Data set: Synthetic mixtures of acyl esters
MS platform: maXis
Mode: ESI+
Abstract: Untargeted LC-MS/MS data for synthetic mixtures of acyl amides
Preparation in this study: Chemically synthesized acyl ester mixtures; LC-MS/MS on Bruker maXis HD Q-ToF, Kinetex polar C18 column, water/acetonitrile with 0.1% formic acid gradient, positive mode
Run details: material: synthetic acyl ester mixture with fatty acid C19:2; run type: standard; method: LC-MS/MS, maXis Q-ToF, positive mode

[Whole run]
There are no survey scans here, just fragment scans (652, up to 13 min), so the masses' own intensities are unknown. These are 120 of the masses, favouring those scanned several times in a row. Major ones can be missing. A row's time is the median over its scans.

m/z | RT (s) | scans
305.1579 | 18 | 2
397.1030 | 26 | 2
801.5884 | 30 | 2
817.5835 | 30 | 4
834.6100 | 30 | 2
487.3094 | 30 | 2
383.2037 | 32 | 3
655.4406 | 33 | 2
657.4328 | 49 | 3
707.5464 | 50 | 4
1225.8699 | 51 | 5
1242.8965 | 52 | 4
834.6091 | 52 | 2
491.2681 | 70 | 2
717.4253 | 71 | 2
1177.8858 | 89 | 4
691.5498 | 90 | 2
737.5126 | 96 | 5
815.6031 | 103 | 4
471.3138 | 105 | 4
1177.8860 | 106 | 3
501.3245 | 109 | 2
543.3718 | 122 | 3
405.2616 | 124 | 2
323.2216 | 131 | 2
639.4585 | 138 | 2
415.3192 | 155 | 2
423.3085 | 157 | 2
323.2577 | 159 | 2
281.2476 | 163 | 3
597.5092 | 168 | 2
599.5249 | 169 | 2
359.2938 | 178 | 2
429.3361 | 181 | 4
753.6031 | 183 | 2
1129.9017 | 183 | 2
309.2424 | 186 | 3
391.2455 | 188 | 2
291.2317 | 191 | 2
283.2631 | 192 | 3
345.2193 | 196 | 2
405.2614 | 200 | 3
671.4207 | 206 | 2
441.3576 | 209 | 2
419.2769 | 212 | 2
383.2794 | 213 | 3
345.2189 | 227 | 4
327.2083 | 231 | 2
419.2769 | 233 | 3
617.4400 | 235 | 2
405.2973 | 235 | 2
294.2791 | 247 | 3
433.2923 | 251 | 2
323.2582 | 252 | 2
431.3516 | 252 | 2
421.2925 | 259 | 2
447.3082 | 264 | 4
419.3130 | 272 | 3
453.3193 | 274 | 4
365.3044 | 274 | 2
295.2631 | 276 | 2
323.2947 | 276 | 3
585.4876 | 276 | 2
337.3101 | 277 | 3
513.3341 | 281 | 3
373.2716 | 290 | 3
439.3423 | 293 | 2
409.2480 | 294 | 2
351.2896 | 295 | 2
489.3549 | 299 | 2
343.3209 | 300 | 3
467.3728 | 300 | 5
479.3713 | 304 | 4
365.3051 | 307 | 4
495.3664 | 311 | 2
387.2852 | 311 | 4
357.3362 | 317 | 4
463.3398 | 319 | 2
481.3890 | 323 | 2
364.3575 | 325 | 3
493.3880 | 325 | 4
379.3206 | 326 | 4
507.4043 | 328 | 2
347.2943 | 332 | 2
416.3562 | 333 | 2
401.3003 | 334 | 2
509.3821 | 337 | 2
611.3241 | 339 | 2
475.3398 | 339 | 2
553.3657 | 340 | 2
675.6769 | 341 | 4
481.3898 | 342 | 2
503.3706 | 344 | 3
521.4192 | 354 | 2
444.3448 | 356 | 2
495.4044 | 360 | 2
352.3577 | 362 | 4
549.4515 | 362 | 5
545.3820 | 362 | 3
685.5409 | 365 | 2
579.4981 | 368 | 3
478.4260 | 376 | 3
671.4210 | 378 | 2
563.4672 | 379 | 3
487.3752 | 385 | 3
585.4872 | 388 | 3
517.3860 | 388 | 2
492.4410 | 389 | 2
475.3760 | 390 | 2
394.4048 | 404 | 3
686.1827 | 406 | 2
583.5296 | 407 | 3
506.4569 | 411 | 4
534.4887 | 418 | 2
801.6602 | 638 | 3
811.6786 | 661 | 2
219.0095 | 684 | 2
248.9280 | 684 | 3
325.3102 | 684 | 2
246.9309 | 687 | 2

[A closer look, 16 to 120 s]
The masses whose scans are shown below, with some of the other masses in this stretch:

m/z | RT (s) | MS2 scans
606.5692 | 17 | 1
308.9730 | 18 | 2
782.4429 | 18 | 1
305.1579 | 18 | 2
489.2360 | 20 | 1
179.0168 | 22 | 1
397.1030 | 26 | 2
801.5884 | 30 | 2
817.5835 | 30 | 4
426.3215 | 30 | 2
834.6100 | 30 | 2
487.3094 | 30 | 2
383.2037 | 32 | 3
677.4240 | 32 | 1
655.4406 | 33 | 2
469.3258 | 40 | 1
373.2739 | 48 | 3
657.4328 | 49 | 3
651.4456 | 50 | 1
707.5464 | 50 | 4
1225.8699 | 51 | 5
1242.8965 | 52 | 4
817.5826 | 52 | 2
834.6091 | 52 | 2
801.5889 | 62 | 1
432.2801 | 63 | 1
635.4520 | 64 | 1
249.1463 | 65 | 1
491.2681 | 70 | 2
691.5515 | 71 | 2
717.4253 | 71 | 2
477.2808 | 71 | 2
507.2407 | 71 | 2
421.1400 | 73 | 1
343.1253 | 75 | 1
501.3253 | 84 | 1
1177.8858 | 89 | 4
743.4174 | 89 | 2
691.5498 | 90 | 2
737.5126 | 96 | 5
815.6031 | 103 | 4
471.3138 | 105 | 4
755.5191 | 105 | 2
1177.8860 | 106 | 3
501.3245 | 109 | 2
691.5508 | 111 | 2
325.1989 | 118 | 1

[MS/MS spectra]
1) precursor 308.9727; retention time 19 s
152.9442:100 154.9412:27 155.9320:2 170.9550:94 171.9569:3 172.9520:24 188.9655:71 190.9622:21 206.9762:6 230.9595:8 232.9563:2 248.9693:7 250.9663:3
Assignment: Reads as inorganic or metal-containing ion. (p = 0.80)

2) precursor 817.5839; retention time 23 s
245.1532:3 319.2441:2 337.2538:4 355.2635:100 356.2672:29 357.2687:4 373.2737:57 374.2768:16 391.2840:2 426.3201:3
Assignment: Composition C48H81O10+; not identified further. (p = 1.00). Likely class: Steroids and steroid derivatives.
Peak formulas, by exact mass:
m/z 355.2635 C24H35O2+
m/z 373.2737 C24H37O3+

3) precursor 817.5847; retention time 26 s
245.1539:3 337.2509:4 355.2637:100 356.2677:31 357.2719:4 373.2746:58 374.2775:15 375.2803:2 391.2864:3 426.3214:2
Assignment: Composition C48H81O10+; not identified further. (p = 1.00).
Peak formulas, by exact mass:
m/z 337.2509 C24H33O+
m/z 355.2637 C24H35O2+
m/z 373.2746 C24H37O3+

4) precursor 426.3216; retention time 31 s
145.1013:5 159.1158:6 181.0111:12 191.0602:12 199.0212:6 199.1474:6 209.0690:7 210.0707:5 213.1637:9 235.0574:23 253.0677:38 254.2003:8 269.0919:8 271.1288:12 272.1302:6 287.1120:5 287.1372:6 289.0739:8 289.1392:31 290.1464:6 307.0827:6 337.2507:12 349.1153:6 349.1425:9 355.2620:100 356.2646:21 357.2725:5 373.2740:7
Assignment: [M+NH4]+ of C24H40O5; probably cholic acid, CC(CCC(=O)O)C1CCC2C3C(O)CC4CC(O)CCC4(C)C3CC(O)C12C or a near isomer. Much of the strong signal is not assigned to this ion.

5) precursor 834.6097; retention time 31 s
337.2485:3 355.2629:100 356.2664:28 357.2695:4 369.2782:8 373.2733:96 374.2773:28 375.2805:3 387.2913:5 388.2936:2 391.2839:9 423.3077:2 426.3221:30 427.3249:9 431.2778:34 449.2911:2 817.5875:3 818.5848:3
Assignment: Elutes with scan 4, and the two masses fit one molecule, C24H40O5, as [M+NH4]+ there and [2M+NH4]+ here. So this ion is probably C48H84NO10+.
Peak formulas, by exact mass:
m/z 355.2629 C24H35O2+
m/z 369.2782 C25H37O2+
m/z 373.2733 C24H37O3+
m/z 391.2839 C24H39O4+
m/z 426.3221 C24H44NO5+
m/z 431.2778 C26H39O5+

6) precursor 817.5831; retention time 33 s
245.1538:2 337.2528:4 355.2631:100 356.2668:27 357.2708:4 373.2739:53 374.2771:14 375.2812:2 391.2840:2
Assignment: Appears at about the same time as scan 4, and together they fit one molecule, C24H40O5, as [M+NH4]+ there and [2M+H]+ here. The ion is then C48H81O10+.
Peak formulas, by exact mass:
m/z 337.2528 C24H33O+
m/z 355.2631 C24H35O2+
m/z 373.2739 C24H37O3+

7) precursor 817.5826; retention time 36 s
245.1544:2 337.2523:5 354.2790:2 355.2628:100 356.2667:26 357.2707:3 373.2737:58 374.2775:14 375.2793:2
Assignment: Appears at about the same time as scan 4, and the two masses fit one molecule, C24H40O5, as [M+NH4]+ there and [2M+H]+ here. That would make the ion C48H81O10+.
Peak formulas, by exact mass:
m/z 337.2523 C24H33O+
m/z 355.2628 C24H35O2+
m/z 373.2737 C24H37O3+

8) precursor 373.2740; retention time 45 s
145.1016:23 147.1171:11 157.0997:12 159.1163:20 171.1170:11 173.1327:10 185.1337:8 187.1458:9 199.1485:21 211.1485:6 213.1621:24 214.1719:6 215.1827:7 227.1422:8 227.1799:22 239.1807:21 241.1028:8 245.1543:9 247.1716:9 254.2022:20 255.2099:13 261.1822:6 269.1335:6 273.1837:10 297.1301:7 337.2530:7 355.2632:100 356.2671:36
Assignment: Composition C24H37O3+; not identified further. (p = 1.00).
Peak formulas, by exact mass:
m/z 159.1163 C12H15+
m/z 171.1170 C13H15+
m/z 173.1327 C13H17+
m/z 199.1485 C15H19+
m/z 211.1485 C16H19+
m/z 227.1422 C16H19O+
m/z 227.1799 C17H23+
m/z 245.1543 C16H21O2+
m/z 254.2022 C19H26+•
m/z 255.2099 C19H27+
m/z 273.1837 C18H25O2+
m/z 337.2530 C24H33O+ loss of 2 H2O
m/z 355.2632 C24H35O2+ loss of H2O

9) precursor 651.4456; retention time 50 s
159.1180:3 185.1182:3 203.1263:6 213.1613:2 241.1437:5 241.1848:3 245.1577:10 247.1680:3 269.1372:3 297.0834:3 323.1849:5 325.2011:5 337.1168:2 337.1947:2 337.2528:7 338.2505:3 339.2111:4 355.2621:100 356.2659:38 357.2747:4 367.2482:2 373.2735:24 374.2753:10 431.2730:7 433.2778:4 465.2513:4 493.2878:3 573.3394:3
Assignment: Tentative composition C37H63O9+. (p = 0.61).
Peak formulas, by exact mass:
m/z 241.1437 C13H21O4+
m/z 323.1849 C18H27O5+
m/z 325.2011 C18H29O5+
m/z 337.2528 C24H33O+
m/z 355.2621 C24H35O2+
m/z 373.2735 C24H37O3+
m/z 433.2778 C22H41O8+

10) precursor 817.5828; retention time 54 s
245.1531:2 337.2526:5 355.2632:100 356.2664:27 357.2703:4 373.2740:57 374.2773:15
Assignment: Composition C48H81O10+; not identified further. (p = 1.00).
Peak formulas, by exact mass:
m/z 337.2526 C24H33O+
m/z 355.2632 C24H35O2+
m/z 373.2740 C24H37O3+

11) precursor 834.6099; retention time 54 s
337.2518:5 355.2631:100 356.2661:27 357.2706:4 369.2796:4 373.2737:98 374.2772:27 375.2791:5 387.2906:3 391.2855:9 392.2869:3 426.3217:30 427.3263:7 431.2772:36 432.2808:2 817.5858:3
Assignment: Composition C48H84NO10+; not identified further. (p = 0.97).
Peak formulas, by exact mass:
m/z 337.2518 C24H33O+
m/z 355.2631 C24H35O2+
m/z 369.2796 C25H37O2+
m/z 373.2737 C24H37O3+
m/z 426.3217 C24H44NO5+
m/z 431.2772 C26H39O5+

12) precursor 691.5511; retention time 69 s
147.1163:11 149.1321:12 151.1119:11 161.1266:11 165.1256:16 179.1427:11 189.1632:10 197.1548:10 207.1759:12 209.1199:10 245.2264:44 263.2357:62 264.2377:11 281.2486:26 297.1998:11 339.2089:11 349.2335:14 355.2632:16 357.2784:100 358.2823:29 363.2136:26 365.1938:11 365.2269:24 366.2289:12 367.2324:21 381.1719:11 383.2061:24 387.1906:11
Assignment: Not annotated.

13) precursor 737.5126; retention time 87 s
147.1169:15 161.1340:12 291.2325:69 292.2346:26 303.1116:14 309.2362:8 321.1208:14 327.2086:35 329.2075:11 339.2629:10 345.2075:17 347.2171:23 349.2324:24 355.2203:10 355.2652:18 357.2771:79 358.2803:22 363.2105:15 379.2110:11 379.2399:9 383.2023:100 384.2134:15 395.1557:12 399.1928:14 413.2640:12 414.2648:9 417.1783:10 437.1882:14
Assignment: Not annotated.

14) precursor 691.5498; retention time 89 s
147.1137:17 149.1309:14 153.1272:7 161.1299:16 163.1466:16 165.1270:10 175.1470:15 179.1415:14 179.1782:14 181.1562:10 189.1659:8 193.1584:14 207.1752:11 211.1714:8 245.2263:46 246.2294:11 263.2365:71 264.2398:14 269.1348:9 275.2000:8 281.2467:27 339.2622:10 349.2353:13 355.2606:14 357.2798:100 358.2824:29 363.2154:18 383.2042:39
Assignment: By mass alone: 165.1270 C11H17O+.

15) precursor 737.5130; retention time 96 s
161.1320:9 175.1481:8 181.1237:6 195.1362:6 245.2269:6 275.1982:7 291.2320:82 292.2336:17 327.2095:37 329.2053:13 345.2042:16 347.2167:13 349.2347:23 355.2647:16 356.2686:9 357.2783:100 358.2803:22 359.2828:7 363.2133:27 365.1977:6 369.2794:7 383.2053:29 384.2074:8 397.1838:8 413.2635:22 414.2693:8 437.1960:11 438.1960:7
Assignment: No annotation.

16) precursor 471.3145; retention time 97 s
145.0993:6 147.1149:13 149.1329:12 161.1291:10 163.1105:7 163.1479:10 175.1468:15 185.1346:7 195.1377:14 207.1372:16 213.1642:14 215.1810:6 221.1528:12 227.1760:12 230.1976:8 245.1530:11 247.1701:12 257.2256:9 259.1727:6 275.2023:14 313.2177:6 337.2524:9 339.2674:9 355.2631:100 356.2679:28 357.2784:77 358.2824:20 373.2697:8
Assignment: Unassigned.

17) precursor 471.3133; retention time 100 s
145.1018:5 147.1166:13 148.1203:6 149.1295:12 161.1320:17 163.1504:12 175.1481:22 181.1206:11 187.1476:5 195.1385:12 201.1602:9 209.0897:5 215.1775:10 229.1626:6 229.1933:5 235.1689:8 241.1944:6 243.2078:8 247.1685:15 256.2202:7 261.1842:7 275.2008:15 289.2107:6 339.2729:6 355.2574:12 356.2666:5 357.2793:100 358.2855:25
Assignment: No annotation.

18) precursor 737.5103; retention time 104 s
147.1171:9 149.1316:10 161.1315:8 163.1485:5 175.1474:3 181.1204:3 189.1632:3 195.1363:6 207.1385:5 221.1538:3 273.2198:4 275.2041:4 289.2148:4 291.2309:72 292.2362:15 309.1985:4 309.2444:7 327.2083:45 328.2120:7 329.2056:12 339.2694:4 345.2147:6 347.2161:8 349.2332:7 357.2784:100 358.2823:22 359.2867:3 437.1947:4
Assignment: Unknown.

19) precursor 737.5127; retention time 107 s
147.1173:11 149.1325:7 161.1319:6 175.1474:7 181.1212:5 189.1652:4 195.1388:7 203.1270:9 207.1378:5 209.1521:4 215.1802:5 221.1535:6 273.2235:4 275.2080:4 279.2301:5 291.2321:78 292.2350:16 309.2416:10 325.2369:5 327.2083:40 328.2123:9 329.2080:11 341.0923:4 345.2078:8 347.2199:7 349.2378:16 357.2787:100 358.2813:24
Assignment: No confident match or formula.

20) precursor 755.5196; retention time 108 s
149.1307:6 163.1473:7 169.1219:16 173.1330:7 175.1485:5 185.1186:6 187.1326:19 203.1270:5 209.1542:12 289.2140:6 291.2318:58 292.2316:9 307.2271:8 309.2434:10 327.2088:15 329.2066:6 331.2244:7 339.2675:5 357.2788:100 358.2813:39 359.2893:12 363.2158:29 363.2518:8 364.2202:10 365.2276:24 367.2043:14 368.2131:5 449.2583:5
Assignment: By mass alone: 173.1330 C13H17+.

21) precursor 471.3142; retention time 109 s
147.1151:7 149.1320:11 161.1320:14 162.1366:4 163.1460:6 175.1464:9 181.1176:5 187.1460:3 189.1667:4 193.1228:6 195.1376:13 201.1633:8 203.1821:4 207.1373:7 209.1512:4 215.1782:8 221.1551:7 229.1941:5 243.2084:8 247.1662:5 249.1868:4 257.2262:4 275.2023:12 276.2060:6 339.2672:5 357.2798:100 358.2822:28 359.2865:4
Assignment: Unassigned.

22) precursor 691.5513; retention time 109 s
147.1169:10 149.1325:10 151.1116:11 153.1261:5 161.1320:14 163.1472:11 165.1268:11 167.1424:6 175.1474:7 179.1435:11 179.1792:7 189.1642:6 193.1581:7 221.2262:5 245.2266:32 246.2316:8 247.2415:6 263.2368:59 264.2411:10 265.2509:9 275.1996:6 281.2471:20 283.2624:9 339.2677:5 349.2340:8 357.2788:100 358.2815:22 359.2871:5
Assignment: No confident match or formula.

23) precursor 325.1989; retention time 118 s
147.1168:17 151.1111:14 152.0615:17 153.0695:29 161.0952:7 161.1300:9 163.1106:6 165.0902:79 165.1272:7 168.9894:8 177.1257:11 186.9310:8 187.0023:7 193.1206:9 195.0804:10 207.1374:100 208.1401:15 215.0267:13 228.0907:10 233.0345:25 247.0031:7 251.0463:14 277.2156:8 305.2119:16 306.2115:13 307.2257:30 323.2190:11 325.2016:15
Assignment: By mass alone: 165.1272 C11H17O+.

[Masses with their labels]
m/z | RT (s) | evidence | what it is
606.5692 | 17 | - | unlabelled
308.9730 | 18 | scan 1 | probably an inorganic or metal-containing ion
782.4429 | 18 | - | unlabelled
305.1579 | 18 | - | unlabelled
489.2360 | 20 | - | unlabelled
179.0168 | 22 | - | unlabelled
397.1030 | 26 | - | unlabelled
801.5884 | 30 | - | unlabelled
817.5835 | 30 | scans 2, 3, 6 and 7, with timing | probably [2M+H]+ of the molecule that gives 426.3215 (likely cholic acid or an isomer)
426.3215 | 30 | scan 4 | likely cholic acid or an isomer, C24H40O5 [M+NH4]+ (the spectrum may be mixed)
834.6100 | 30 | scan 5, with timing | probably [2M+NH4]+ of the molecule that gives 426.3215 (likely cholic acid or an isomer)
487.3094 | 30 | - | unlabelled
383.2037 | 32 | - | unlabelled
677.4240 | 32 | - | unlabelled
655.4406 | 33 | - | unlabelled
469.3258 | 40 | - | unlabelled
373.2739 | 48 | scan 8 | C24H37O3+
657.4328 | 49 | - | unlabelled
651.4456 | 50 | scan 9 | tentatively C37H63O9+
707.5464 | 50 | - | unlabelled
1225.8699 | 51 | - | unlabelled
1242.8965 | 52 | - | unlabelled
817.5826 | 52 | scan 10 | C48H81O10+
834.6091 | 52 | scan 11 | C48H84NO10+
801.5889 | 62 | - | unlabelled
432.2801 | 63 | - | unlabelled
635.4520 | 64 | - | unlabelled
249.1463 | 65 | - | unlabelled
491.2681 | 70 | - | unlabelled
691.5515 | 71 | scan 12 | unlabelled
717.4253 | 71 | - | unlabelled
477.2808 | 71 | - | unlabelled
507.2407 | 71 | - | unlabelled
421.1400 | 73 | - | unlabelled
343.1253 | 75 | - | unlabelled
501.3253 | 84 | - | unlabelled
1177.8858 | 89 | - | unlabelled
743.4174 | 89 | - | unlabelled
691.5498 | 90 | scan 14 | unlabelled
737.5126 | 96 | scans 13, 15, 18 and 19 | unlabelled
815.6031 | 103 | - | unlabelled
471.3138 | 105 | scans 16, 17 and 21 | unlabelled
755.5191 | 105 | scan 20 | unlabelled
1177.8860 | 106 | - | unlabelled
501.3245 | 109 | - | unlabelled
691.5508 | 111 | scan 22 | unlabelled
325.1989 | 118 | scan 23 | unlabelled

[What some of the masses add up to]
- At 30 s, 3 masses probably come from one molecule, likely cholic acid or an isomer (C24H40O5): 426.3215 [M+NH4]+, 817.5835 [2M+H]+ and 834.6100 [2M+NH4]+.